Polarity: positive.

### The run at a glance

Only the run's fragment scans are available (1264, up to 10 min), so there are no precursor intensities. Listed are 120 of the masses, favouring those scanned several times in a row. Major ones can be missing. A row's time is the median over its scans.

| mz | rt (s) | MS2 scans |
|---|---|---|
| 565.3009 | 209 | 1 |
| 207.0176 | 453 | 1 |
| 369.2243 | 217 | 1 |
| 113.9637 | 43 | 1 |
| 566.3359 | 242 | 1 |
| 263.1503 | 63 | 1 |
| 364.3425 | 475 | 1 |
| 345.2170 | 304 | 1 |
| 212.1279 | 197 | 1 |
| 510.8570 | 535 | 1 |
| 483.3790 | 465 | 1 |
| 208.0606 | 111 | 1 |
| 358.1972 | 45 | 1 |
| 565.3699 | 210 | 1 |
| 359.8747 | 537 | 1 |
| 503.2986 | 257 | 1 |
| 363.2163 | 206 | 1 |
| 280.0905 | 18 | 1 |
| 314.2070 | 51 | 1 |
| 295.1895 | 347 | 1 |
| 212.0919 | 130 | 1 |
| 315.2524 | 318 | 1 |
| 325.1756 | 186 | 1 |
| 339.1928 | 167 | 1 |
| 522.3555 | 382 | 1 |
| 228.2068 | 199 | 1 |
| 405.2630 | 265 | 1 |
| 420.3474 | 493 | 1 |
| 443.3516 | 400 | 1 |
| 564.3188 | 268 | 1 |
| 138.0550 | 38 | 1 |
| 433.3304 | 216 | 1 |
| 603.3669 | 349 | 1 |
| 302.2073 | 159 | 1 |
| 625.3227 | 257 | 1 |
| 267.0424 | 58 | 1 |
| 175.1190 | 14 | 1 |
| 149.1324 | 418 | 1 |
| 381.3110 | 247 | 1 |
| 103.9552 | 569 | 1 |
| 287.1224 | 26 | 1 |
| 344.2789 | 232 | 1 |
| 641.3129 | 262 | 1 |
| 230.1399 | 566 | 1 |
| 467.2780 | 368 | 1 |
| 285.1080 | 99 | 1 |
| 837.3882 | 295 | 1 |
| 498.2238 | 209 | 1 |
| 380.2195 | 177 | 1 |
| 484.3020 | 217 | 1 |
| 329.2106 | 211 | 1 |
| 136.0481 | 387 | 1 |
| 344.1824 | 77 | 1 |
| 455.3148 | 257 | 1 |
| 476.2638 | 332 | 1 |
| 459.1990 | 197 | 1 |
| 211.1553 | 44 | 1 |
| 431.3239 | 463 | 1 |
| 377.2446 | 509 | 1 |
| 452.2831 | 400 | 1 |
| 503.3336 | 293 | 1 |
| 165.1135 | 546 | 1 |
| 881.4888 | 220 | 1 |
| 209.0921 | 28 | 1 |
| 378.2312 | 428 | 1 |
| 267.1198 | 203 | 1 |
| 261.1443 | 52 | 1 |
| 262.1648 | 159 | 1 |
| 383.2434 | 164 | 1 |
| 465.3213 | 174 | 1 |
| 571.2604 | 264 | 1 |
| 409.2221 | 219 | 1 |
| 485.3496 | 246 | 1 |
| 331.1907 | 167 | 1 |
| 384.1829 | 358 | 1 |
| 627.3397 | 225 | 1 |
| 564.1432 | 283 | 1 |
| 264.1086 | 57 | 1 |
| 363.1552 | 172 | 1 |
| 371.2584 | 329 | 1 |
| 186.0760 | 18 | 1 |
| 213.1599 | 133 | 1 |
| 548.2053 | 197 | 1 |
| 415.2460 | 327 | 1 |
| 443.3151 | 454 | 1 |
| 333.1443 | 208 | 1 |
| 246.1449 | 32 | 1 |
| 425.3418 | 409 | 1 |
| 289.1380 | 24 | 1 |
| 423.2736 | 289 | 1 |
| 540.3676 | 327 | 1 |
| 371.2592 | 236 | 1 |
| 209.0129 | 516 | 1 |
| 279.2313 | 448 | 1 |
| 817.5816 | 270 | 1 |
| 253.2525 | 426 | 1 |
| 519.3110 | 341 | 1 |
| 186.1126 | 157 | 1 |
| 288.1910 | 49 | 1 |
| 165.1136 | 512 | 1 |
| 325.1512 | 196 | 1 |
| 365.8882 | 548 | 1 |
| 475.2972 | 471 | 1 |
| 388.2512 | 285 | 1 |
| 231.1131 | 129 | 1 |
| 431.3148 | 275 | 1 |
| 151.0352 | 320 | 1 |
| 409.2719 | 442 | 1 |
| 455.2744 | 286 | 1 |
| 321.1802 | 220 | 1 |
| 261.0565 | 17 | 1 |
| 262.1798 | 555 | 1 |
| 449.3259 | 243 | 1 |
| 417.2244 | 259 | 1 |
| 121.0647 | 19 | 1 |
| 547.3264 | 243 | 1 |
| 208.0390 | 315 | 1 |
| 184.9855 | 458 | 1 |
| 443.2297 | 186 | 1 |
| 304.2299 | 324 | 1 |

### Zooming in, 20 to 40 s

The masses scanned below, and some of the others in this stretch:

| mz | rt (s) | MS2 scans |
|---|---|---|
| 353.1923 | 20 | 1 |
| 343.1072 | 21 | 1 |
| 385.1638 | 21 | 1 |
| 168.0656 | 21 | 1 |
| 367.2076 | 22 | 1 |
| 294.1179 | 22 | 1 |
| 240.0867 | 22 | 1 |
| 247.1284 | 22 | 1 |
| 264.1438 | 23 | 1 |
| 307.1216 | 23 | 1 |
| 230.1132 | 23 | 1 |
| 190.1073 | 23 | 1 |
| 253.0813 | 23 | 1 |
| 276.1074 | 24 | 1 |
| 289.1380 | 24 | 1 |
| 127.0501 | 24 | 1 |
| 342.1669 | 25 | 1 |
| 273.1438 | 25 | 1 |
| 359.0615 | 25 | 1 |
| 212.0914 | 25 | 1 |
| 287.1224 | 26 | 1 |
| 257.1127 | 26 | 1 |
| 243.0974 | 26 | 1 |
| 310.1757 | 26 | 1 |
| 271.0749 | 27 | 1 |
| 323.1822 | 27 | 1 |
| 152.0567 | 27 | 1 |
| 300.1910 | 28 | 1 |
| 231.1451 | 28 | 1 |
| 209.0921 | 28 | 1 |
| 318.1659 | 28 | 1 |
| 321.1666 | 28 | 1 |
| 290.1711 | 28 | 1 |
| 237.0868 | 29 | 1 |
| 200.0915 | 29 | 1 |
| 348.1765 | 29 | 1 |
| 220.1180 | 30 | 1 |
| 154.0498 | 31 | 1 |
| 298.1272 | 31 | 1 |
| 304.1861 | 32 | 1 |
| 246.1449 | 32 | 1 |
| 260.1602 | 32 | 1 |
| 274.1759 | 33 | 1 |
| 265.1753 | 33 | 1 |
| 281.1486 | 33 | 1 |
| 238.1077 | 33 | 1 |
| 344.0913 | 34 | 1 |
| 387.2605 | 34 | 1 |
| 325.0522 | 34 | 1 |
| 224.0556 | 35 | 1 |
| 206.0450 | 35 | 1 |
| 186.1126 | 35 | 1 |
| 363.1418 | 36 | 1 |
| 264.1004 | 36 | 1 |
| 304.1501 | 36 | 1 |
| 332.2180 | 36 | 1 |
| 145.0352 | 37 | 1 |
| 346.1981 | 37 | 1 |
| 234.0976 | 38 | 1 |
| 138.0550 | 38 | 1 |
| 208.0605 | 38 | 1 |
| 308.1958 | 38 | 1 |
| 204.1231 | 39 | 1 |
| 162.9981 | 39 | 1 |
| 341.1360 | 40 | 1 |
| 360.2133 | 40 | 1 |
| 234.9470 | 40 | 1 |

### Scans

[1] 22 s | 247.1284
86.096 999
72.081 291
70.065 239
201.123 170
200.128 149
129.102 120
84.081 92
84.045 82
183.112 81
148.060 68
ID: Likely formula C10H18N2O5 ([M+H]+, ion C10H19N2O5+). Class: Carboxylic acids and derivatives.
Possible structures for C10H18N2O5 [M+H]+ (probability):
Ile-Asp, CCC(C)C(N)C(=O)NC(CC(=O)O)C(=O)O 13%
Leu-Asp, CC(C)CC(N)C(=O)NC(CC(=O)O)C(=O)O 11%
Asp-Ile, CCC(C)C(NC(=O)C(N)CC(=O)O)C(=O)O 7%
something else 69%
Assigned peaks:
70.065 = C4H8N+
72.081 = C4H10N+
84.045 = C4H6NO+
84.081 = C5H10N+
86.096 = C5H12N+
129.102 = C6H13N2O+
148.060 = C5H10NO4+ (loss of C5H9NO)
183.112 = C9H15N2O2+ (loss of CH2O2 + H2O)
201.123 = C9H17N2O3+ (loss of CH2O2)

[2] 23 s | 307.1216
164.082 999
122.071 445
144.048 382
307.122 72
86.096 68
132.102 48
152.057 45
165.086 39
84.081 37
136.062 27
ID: Likely formula C14H19N4O2S ([M]+, ion C14H19N4O2S+).
Possible structures for C14H19N4O2S [M]+ (probability):
CC(=O)Nc1nc(C)ncc1C[n+]1csc(CCO)c1C (in silico) 20%
CC(=O)OCCc1sc[n+](Cc2cnc(C)nc2N)c1C 9%
CC(=O)Nc1ccc(C[n+]2csc(CCO)c2C)c(N)n1 3%
something else 68%
Assigned peaks:
86.096 = C5H12N+
122.071 = C6H8N3+
132.102 = C6H14NO2+
144.048 = C6H10NOS+
164.082 = C8H10N3O+
307.122 = C14H19N4O2S+ (precursor)

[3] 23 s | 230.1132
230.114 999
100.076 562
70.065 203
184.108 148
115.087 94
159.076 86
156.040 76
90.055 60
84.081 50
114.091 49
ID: The ion is C9H16N3O4+.
Assigned peaks:
70.065 = C4H8N+
84.081 = C5H10N+
90.055 = C3H8NO2+
100.076 = C5H10NO+
114.091 = C6H12NO+
115.087 = C5H11N2O+
156.040 = C5H6N3O3+ (loss of C4H10O)
159.076 = C6H11N2O3+ (loss of C3H5NO)
184.108 = C8H14N3O2+ (loss of CH2O2)
230.114 = C9H16N3O4+ (precursor)

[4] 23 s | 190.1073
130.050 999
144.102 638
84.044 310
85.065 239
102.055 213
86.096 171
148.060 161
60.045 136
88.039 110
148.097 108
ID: The ion is C8H16NO4+.
Assigned peaks:
60.045 = C2H6NO+
84.044 = C4H6NO+
85.065 = C5H9O+
86.096 = C5H12N+
88.039 = C3H6NO2+
102.055 = C4H8NO2+ (loss of C4H8O2)
130.050 = C5H8NO3+ (loss of C3H8O)
144.102 = C7H14NO2+ (loss of CH2O2)
148.060 = C5H10NO4+ (loss of C3H6)
148.097 = C6H14NO3+ (loss of C2H2O)

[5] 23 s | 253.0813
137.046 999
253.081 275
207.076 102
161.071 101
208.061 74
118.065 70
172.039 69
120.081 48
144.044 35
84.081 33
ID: Neutral losses: CH2O2 to 207.076. Fragments with one fitting formula: 137.046 C5H5N4O+, 118.065 C8H8N+. Formula: undetermined. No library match.

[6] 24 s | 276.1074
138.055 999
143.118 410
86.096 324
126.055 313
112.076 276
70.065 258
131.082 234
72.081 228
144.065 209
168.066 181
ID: [M+H-H2O]+ of C11H19NO8; best candidate, uncertain: N-Acetylmuramic Acid, CC(=O)NC1C(O)OC(CO)C(O)C1OC(C)C(=O)O.
Possible structures (probability):
N-Acetylmuramic Acid, CC(=O)NC1C(O)OC(CO)C(O)C1OC(C)C(=O)O as [M+H-H2O]+ 66%
CC(O)=NC1C2OCC(O2)C(O)C1OC(C)C(=O)O as [M+H]+ 18%
something else 16%
Assigned peaks:
70.065 = C4H8N+
72.081 = C4H10N+
86.096 = C5H12N+
112.076 = C6H10NO+
126.055 = C6H8NO2+
138.055 = C7H8NO2+
144.065 = C6H10NO3+
168.066 = C8H10NO3+

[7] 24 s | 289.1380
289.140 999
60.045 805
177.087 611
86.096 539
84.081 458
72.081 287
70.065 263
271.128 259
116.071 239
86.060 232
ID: Tentative composition C12H21N2O6+.
Assigned peaks:
60.045 = C2H6NO+
70.065 = C4H8N+
72.081 = C4H10N+
84.081 = C5H10N+
86.060 = C4H8NO+
86.096 = C5H12N+
116.071 = C5H10NO2+
177.087 = C6H13N2O4+
271.128 = C12H19N2O5+ (loss of H2O)
289.140 = C12H21N2O6+ (precursor)

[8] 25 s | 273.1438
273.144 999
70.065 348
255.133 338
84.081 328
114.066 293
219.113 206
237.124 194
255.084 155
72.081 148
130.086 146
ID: Tentative composition C12H21N2O5+. This ion alone may not settle the call.
Assigned peaks:
70.065 = C4H8N+
72.081 = C4H10N+
84.081 = C5H10N+
130.086 = C6H12NO2+
219.113 = C12H15N2O2+ (loss of 3 H2O)
237.124 = C12H17N2O3+ (loss of 2 H2O)
255.133 = C12H19N2O4+ (loss of H2O)
273.144 = C12H21N2O5+ (precursor)

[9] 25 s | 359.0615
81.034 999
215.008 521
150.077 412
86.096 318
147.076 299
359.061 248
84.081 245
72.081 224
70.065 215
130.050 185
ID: [M+Na]+ of C11H17N2O8P; a weak lead is COP(=O)(O)OCC1OC(n2cc(C)c(=O)[nH]c2=O)CC1O or something close to it.
Possible structures for C11H17N2O8P [M+Na]+ (probability):
COP(=O)(O)OCC1OC(n2cc(C)c(=O)[nH]c2=O)CC1O 20%
Cc1cn(C2CC(O)C(COCP(=O)(O)O)O2)c(=O)[nH]c1=O 8%
Cc1cn(C2CC(O)C(C)(OCP(=O)(O)O)O2)c(=O)[nH]c1=O 4%
something else 68%
Assigned peaks:
70.065 = C4H8N+
72.081 = C4H10N+
81.034 = C5H5O+
84.081 = C5H10N+
86.096 = C5H12N+
130.050 = C5H8NO3+
147.076 = C5H11N2O3+
359.061 = C11H17N2NaO8P+ (precursor)

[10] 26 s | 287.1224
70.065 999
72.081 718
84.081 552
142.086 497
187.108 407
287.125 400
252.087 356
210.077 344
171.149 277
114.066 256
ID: Fragments with one fitting formula: 142.086 C7H12NO2+, 84.081 C5H10N+, 72.081 C4H10N+, 70.065 C4H8N+. Possible markers: 84.081 (lysine or pipecolate immonium), 70.065 (proline immonium). Tentative formulas, best first: C12H19N2O6+, score 0.47. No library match.

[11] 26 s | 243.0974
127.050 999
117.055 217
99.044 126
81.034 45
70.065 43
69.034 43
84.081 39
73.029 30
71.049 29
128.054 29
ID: Thymidine, C10H14N2O5, [M+H]+, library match (level 2). SMILES Cc1cn(C2CC(O)C(CO)O2)c(=O)[nH]c1=O.
Assigned peaks:
69.034 = C4H5O+
71.049 = C4H7O+
73.029 = C3H5O2+
81.034 = C5H5O+
99.044 = C5H7O2+
117.055 = C5H9O3+ from *C1CC(O)C(CO)O1
127.050 = C5H7N2O2+ from *n1cc(C)c(=O)[nH]c1=O

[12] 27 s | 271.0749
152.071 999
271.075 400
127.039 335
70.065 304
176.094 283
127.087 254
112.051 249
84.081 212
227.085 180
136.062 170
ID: Likely formula C11H14N2O4S ([M+H]+, ion C11H15N2O4S+). A better scan would help confirm this.
Possible structures for C11H14N2O4S [M+H]+ (probability):
Cc1ncc(CO)c(C2NC(C(=O)O)CS2)c1O 17%
Cc1ncc(CO)c(C=NC(CS)C(=O)O)c1O (in silico) 3%
something else 80%
Assigned peaks:
70.065 = C4H8N+
84.081 = C5H10N+
127.039 = C6H7O3+
127.087 = C6H11N2O+
152.071 = C8H10NO2+
176.094 = C10H12N2O+•
227.085 = C10H15N2O2S+ (loss of CO2)
271.075 = C11H15N2O4S+ (precursor)

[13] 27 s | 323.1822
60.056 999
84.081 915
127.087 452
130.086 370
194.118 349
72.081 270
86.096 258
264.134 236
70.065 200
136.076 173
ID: Fragments with one fitting formula: 130.086 C6H12NO2+, 127.087 C6H11N2O+, 86.096 C5H12N+, 84.081 C5H10N+, 72.081 C4H10N+, 70.065 C4H8N+. Possible markers: 86.096 (leucine or isoleucine immonium), 84.081 (lysine or pipecolate immonium), 70.065 (proline immonium). Tentative formulas, best first: C14H23N6O3+, score 0.18. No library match.

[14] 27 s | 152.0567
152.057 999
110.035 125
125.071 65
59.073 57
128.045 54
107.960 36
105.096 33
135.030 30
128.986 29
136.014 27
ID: The ion is C5H6N5O+.

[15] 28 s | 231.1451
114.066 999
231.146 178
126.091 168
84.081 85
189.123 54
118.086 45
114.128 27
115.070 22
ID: Likely formula C9H18N4O3 ([M+H]+, ion C9H19N4O3+).
Assigned peaks:
84.081 = C5H10N+
114.066 = C4H8N3O+
118.086 = C5H12NO2+
126.091 = C7H12NO+
189.123 = C8H17N2O3+ (loss of CH2N2)
231.146 = C9H19N4O3+ (precursor)

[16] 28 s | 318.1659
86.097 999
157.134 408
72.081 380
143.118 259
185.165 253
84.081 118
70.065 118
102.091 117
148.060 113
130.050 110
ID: Likely formula C13H23N3O6 ([M+H]+, ion C13H24N3O6+).
Assigned peaks:
70.065 = C4H8N+
72.081 = C4H10N+
84.081 = C5H10N+
86.097 = C5H12N+
102.091 = C5H12NO+
130.050 = C5H8NO3+
143.118 = C7H15N2O+
148.060 = C5H10NO4+
157.134 = C8H17N2O+
185.165 = C10H21N2O+

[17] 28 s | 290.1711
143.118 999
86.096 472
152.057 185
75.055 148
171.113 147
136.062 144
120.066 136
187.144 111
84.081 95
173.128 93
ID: Likely formula C12H23N3O5 ([M+H]+, ion C12H24N3O5+).
Assigned peaks:
75.055 = C2H7N2O+
84.081 = C5H10N+
86.096 = C5H12N+
120.066 = C4H10NO3+
143.118 = C7H15N2O+
171.113 = C8H15N2O2+
173.128 = C8H17N2O2+
187.144 = C9H19N2O2+

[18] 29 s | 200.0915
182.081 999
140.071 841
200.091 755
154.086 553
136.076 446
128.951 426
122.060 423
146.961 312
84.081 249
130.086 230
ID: Likely formula C9H13NO4 ([M+H]+, ion C9H14NO4+).
Assigned peaks:
84.081 = C5H10N+
122.060 = C7H8NO+ (loss of C2H6O3)
130.086 = C6H12NO2+ (loss of C3H2O2)
136.076 = C8H10NO+ (loss of CH2O2 + H2O)
140.071 = C7H10NO2+ (loss of C2H4O2)
154.086 = C8H12NO2+ (loss of CH2O2)
182.081 = C9H12NO3+ (loss of H2O)
200.091 = C9H14NO4+ (precursor)

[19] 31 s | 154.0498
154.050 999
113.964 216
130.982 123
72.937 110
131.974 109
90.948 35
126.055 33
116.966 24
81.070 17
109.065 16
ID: Reads as inorganic or metal-containing ion.

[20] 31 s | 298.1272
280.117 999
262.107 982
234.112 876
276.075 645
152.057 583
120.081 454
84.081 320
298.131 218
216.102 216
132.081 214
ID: Likely formula C14H19NO6 ([M+H]+, ion C14H20NO6+).
Possible structures for C14H19NO6 [M+H]+ (probability):
O=C(O)C(Cc1ccccc1)NCC1(O)OCC(O)C1O 24%
O=C(O)C(Cc1ccccc1)NCC(=O)C(O)C(O)CO 19%
something else 57%
Assigned peaks:
84.081 = C5H10N+
120.081 = C8H10N+
132.081 = C9H10N+
216.102 = C13H14NO2+
234.112 = C13H16NO3+ (loss of CH2O2 + H2O)
262.107 = C14H16NO4+ (loss of 2 H2O)
280.117 = C14H18NO5+ (loss of H2O)
298.131 = C14H20NO6+ (precursor)

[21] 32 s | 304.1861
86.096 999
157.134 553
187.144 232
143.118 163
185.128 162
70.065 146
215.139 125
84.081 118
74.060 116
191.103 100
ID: Likely formula C13H25N3O5 ([M+H]+, ion C13H26N3O5+).
Possible structures for C13H25N3O5 [M+H]+ (probability):
Ile-Ala-Thr, CCC(C)C(N)C(=O)NC(C)C(=O)NC(C(=O)O)C(C)O 24%
Leu-Ala-Thr, CC(C)CC(N)C(=O)NC(C)C(=O)NC(C(=O)O)C(C)O 6%
something else 70%
Assigned peaks:
70.065 = C4H8N+
74.060 = C3H8NO+
84.081 = C5H10N+
86.096 = C5H12N+
143.118 = C7H15N2O+
157.134 = C8H17N2O+
185.128 = C9H17N2O2+
187.144 = C9H19N2O2+
191.103 = C7H15N2O4+
215.139 = C10H19N2O3+ (loss of C3H7NO2)

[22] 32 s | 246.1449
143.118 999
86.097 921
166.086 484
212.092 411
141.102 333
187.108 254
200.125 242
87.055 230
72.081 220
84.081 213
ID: Likely formula C10H19N3O4 ([M+H]+, ion C10H20N3O4+). Class: Carboxylic acids and derivatives.
Assigned peaks:
72.081 = C4H10N+
84.081 = C5H10N+
86.097 = C5H12N+
87.055 = C3H7N2O+
141.102 = C7H13N2O+
143.118 = C7H15N2O+
166.086 = C9H12NO2+
187.108 = C8H15N2O3+ (loss of C2H5NO)

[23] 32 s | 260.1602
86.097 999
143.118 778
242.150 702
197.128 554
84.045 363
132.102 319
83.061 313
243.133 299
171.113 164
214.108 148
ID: Likely formula C11H21N3O4 ([M+H]+, ion C11H22N3O4+). Class: Carboxylic acids and derivatives.
Possible structures for C11H21N3O4 [M+H]+ (probability):
Gln-Ile, CCC(C)C(NC(=O)C(N)CCC(N)=O)C(=O)O 13%
Gln-Leu, CC(C)CC(NC(=O)C(N)CCC(N)=O)C(=O)O 4%
something else 83%
Assigned peaks:
83.061 = C4H7N2+
84.045 = C4H6NO+
86.097 = C5H12N+
132.102 = C6H14NO2+
143.118 = C7H15N2O+
171.113 = C8H15N2O2+ (loss of C3H7NO2)
197.128 = C10H17N2O2+ (loss of CH5NO2)
214.108 = C10H16NO4+ (loss of CH6N2)
242.150 = C11H20N3O3+ (loss of H2O)
243.133 = C11H19N2O4+ (loss of NH3)

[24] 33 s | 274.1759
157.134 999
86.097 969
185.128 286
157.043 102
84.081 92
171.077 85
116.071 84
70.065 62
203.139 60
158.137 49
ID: Likely formula C12H23N3O4 ([M+H]+, ion C12H24N3O4+). Class: Polypeptides.
Possible structures for C12H23N3O4 [M+H]+ (probability):
Ile-Ala-Ala, CCC(C)C(N)C(=O)NC(C)C(=O)NC(C)C(=O)O 15%
Leu-Ala-Ala, CC(C)CC(N)C(=O)NC(C)C(=O)NC(C)C(=O)O 11%
something else 74%
Assigned peaks:
70.065 = C4H8N+
84.081 = C5H10N+
86.097 = C5H12N+
116.071 = C5H10NO2+
157.134 = C8H17N2O+
171.077 = C7H11N2O3+
185.128 = C9H17N2O2+ (loss of C3H7NO2)
203.139 = C9H19N2O3+ (loss of C3H5NO)

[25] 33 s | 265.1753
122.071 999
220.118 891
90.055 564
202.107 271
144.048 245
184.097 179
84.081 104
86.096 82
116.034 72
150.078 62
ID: Likely formula C11H21NO5 ([M+NH4]+, ion C11H25N2O5+).
Possible structures for C11H21NO5 [M+NH4]+ (probability):
CCOC(=O)CCNC(=O)C(O)C(C)(C)CO 17%
CCOCC(C)(C)C(O)C(=O)NCCC(=O)O 4%
something else 79%
Assigned peaks:
84.081 = C5H10N+
86.096 = C5H12N+
90.055 = C3H8NO2+
116.034 = C4H6NO3+
184.097 = C9H14NO3+
202.107 = C9H16NO4+
220.118 = C9H18NO5+ (loss of C2H7N)

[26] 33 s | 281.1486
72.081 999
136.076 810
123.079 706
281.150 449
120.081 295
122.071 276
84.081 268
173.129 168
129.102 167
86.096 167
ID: [M+H]+ of C14H20N2O4; a weak lead is Val-Tyr, CC(C)C(N)C(=O)NC(Cc1ccc(O)cc1)C(=O)O or something close to it.
Assigned peaks:
72.081 = C4H10N+
84.081 = C5H10N+
86.096 = C5H12N+
120.081 = C8H10N+
129.102 = C6H13N2O+
136.076 = C8H10NO+
173.129 = C8H17N2O2+
281.150 = C14H21N2O4+ (precursor)

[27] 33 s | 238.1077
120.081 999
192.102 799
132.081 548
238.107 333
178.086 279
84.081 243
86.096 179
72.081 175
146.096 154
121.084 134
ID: Likely formula C12H15NO4 ([M+H]+, ion C12H16NO4+).
Possible structures for C12H15NO4 [M+H]+ (probability):
2-[(2-methoxyacetyl)amino]-3-phenylpropanoic acid, COCC(=O)NC(Cc1ccccc1)C(=O)O 10%
2-(2-carboxyethylamino)-3-phenylpropanoic acid, O=C(O)CCNC(Cc1ccccc1)C(=O)O (in silico) 5%
something else 85%
Assigned peaks:
72.081 = C4H10N+
84.081 = C5H10N+
86.096 = C5H12N+
120.081 = C8H10N+
132.081 = C9H10N+
146.096 = C10H12N+ (loss of C2H4O4)
178.086 = C10H12NO2+ (loss of C2H4O2)
192.102 = C11H14NO2+ (loss of CH2O2)
238.107 = C12H16NO4+ (precursor)

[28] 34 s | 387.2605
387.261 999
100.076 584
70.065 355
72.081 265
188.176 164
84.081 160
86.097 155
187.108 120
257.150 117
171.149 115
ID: Likely formula C18H34N4O5 ([M+H]+, ion C18H35N4O5+).
Assigned peaks:
70.065 = C4H8N+
72.081 = C4H10N+
84.081 = C5H10N+
86.097 = C5H12N+
100.076 = C5H10NO+
171.149 = C9H19N2O+
187.108 = C8H15N2O3+
188.176 = C9H22N3O+
257.150 = C12H21N2O4+
387.261 = C18H35N4O5+ (precursor)

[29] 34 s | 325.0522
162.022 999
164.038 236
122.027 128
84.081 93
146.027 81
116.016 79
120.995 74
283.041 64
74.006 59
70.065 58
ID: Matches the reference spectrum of N,N'-Diacetyl-L-cystine. Formula C10H16N2O6S2, ion [M+H]+, structure CC(=O)NC(CSSCC(NC(C)=O)C(=O)O)C(=O)O.
Assigned peaks:
74.006 = C2H4NS+
116.016 = C4H6NOS+
120.995 = C3H5O3S+
122.027 = C3H8NO2S+
146.027 = C5H8NO2S+
162.022 = C5H8NO3S+ from *SCC(NC(C)=O)C(=O)O
164.038 = C5H10NO3S+ from *SCC(NC(C)=O)C(=O)O
283.041 = C8H15N2O5S2+ (loss of C2H2O)

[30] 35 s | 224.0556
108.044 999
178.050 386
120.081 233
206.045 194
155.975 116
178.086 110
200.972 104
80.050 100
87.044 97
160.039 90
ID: The ion is C10H10NO5+.
Possible structures for C10H9NO5 [M+H]+ (probability):
O=Cc1ccc2n1C(CC(=O)O)C(=O)OC2 (in silico) 10%
O=C1C=CC(=NC(CC(=O)O)C(=O)O)C=C1 (in silico) 3%
something else 87%
Assigned peaks:
80.050 = C5H6N+
87.044 = C4H7O2+
108.044 = C6H6NO+
160.039 = C9H6NO2+ (loss of CH2O2 + H2O)
178.050 = C9H8NO3+ (loss of CH2O2)
206.045 = C10H8NO4+ (loss of H2O)

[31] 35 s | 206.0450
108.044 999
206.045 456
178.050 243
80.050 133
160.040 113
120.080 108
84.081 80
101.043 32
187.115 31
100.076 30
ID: The ion is C10H8NO4+.
Assigned peaks:
108.044 = C6H6NO+ (loss of C4H2O3)
160.040 = C9H6NO2+ (loss of CH2O2)
178.050 = C9H8NO3+ (loss of CO)
206.045 = C10H8NO4+ (precursor)

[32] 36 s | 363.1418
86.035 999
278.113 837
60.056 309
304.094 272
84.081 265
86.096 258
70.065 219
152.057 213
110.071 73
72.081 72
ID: Fragments with one fitting formula: 110.071 C5H8N3+, 86.096 C5H12N+, 84.081 C5H10N+, 72.081 C4H10N+, 70.065 C4H8N+. Possible markers: 86.096 (leucine or isoleucine immonium), 84.081 (lysine or pipecolate immonium), 70.065 (proline immonium). Formula: undetermined. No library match.

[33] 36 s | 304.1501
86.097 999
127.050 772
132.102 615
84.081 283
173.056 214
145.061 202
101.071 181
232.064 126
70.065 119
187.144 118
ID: Likely formula C12H21N3O6 ([M+H]+, ion C12H22N3O6+).
Possible structures for C12H21N3O6 [M+H]+ (probability):
Gly-Asp-Leu, CC(C)CC(NC(=O)C(CC(=O)O)NC(=O)CN)C(=O)O 11%
Gly-Asp-Ile, CCC(C)C(NC(=O)C(CC(=O)O)NC(=O)CN)C(=O)O 11%
something else 78%
Assigned peaks:
70.065 = C4H8N+
84.081 = C5H10N+
86.097 = C5H12N+
101.071 = C4H9N2O+
127.050 = C5H7N2O2+
132.102 = C6H14NO2+
145.061 = C5H9N2O3+
173.056 = C6H9N2O4+
187.144 = C9H19N2O2+

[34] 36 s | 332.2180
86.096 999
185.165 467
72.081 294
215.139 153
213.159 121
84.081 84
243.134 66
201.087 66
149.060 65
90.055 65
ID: Likely formula C15H29N3O5 ([M+H]+, ion C15H30N3O5+).
Possible structures for C15H29N3O5 [M+H]+ (probability):
Leu-Val-Thr, CC(C)CC(N)C(=O)NC(C(=O)NC(C(=O)O)C(C)O)C(C)C 9%
Ile-Val-Thr, CCC(C)C(N)C(=O)NC(C(=O)NC(C(=O)O)C(C)O)C(C)C 3%
something else 88%
Assigned peaks:
72.081 = C4H10N+
84.081 = C5H10N+
86.096 = C5H12N+
90.055 = C3H8NO2+
149.060 = C9H9O2+
185.165 = C10H21N2O+
201.087 = C8H13N2O4+
213.159 = C11H21N2O2+
215.139 = C10H19N2O3+
243.134 = C11H19N2O4+ (loss of C4H11NO)

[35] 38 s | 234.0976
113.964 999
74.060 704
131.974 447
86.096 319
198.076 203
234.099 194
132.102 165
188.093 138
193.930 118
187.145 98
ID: Tentative composition C9H16NO6+. A better scan would help confirm this.

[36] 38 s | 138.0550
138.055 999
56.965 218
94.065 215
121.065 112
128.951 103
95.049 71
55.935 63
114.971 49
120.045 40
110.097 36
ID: The ion is C7H8NO2+.

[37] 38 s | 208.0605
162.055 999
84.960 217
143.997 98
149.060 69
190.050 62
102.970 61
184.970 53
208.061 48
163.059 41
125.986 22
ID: Likely formula C10H9NO4 ([M+H]+, ion C10H10NO4+).
Assigned peaks:
149.060 = C9H9O2+ (loss of CHNO2)
162.055 = C9H8NO2+ (loss of CH2O2)
190.050 = C10H8NO3+ (loss of H2O)
208.061 = C10H10NO4+ (precursor)

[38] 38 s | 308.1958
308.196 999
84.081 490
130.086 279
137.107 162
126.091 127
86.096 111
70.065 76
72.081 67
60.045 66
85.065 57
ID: The ion is C16H26N3O3+. Class: Carboxylic acids and derivatives.
Possible structures for C16H25N3O3 [M+H]+ (probability):
CC(=O)NC(CCCCn1c(C)nc2c1CCCC2)C(=O)O (in silico) 9%
CC(=O)NC(CCCCn1ccnc1C1CCCC1)C(=O)O (in silico) 4%
something else 87%
Assigned peaks:
60.045 = C2H6NO+
70.065 = C4H8N+
72.081 = C4H10N+
84.081 = C5H10N+
85.065 = C5H9O+
86.096 = C5H12N+
126.091 = C7H12NO+
130.086 = C6H12NO2+
137.107 = C8H13N2+
308.196 = C16H26N3O3+ (precursor)

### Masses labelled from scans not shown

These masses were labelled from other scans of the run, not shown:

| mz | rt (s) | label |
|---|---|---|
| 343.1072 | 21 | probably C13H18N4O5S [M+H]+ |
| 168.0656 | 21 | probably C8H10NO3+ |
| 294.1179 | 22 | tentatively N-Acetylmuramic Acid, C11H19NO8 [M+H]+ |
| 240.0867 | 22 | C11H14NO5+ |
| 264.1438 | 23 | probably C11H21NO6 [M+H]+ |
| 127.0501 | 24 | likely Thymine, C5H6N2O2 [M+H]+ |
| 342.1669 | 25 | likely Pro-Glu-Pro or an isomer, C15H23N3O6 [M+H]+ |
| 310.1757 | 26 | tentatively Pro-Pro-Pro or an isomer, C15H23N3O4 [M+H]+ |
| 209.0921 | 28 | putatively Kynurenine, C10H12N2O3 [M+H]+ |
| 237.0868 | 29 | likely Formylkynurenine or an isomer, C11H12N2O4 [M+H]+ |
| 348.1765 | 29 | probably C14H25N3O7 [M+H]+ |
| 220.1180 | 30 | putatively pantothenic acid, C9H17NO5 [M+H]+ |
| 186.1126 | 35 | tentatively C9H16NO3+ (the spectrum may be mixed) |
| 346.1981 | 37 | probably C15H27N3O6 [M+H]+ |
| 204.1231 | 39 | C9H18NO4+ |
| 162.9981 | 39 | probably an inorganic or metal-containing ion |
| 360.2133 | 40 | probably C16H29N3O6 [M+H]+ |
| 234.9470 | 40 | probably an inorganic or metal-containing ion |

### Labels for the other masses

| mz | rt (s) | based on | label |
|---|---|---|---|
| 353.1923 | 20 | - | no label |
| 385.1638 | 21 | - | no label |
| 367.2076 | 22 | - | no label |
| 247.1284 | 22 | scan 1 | probably C10H18N2O5 [M+H]+ |
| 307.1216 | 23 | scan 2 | probably C14H19N4O2S [M]+ |
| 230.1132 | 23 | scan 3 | C9H16N3O4+ |
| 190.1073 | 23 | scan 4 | C8H16NO4+ |
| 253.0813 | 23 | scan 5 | no label |
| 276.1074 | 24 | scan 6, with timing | probably [M+H-H2O]+ of the molecule that gives 294.1179 (tentatively N-Acetylmuramic Acid) |
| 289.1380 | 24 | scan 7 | tentatively C12H21N2O6+ |
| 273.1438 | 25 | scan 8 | tentatively C12H21N2O5+ |
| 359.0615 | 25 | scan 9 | tentatively COP(=O)(O)OCC1OC(n2cc(C)c(=O)[nH]c2=O)CC1O or an isomer, C11H17N2O8P [M+Na]+ |
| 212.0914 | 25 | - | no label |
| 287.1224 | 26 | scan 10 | no label |
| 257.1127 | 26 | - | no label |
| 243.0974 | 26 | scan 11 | putatively Thymidine, C10H14N2O5 [M+H]+ |
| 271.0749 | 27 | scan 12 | probably C11H14N2O4S [M+H]+ |
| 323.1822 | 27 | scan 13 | no label |
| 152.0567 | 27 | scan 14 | probably C5H6N5O+ |
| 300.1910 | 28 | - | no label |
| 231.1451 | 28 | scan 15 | probably C9H18N4O3 [M+H]+ |
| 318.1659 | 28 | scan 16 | probably C13H23N3O6 [M+H]+ |
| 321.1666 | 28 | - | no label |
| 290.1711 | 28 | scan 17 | probably C12H23N3O5 [M+H]+ |
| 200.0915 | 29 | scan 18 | probably C9H13NO4 [M+H]+ |
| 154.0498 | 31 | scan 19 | probably an inorganic or metal-containing ion |
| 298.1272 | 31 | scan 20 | probably C14H19NO6 [M+H]+ |
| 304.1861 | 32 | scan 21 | probably C13H25N3O5 [M+H]+ |
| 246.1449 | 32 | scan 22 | probably C10H19N3O4 [M+H]+ |
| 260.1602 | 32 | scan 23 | probably C11H21N3O4 [M+H]+ |
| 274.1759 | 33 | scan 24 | probably C12H23N3O4 [M+H]+ |
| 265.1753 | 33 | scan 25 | probably C11H21NO5 [M+NH4]+ |
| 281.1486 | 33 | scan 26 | tentatively Val-Tyr or an isomer, C14H20N2O4 [M+H]+ |
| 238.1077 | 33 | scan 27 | probably C12H15NO4 [M+H]+ |
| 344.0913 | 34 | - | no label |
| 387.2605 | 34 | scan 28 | probably C18H34N4O5 [M+H]+ |
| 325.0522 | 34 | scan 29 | putatively N,N'-Diacetyl-L-cystine, C10H16N2O6S2 [M+H]+ |
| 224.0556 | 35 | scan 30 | C10H10NO5+ |
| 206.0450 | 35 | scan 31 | C10H8NO4+ |
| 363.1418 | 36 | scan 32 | no label |
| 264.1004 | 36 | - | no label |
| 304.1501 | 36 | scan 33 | probably C12H21N3O6 [M+H]+ |
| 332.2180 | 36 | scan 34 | probably C15H29N3O5 [M+H]+ |
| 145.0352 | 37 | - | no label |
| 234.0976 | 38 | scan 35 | tentatively C9H16NO6+ |
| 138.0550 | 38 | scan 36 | probably C7H8NO2+ |
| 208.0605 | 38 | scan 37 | probably C10H9NO4 [M+H]+ |
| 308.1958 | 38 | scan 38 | C16H26N3O3+ |
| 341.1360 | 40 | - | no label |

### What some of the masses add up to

- At 22 s, 2 masses probably come from one molecule, tentatively N-Acetylmuramic Acid (C11H19NO8): 294.1179 [M+H]+ and 276.1074 [M+H-H2O]+.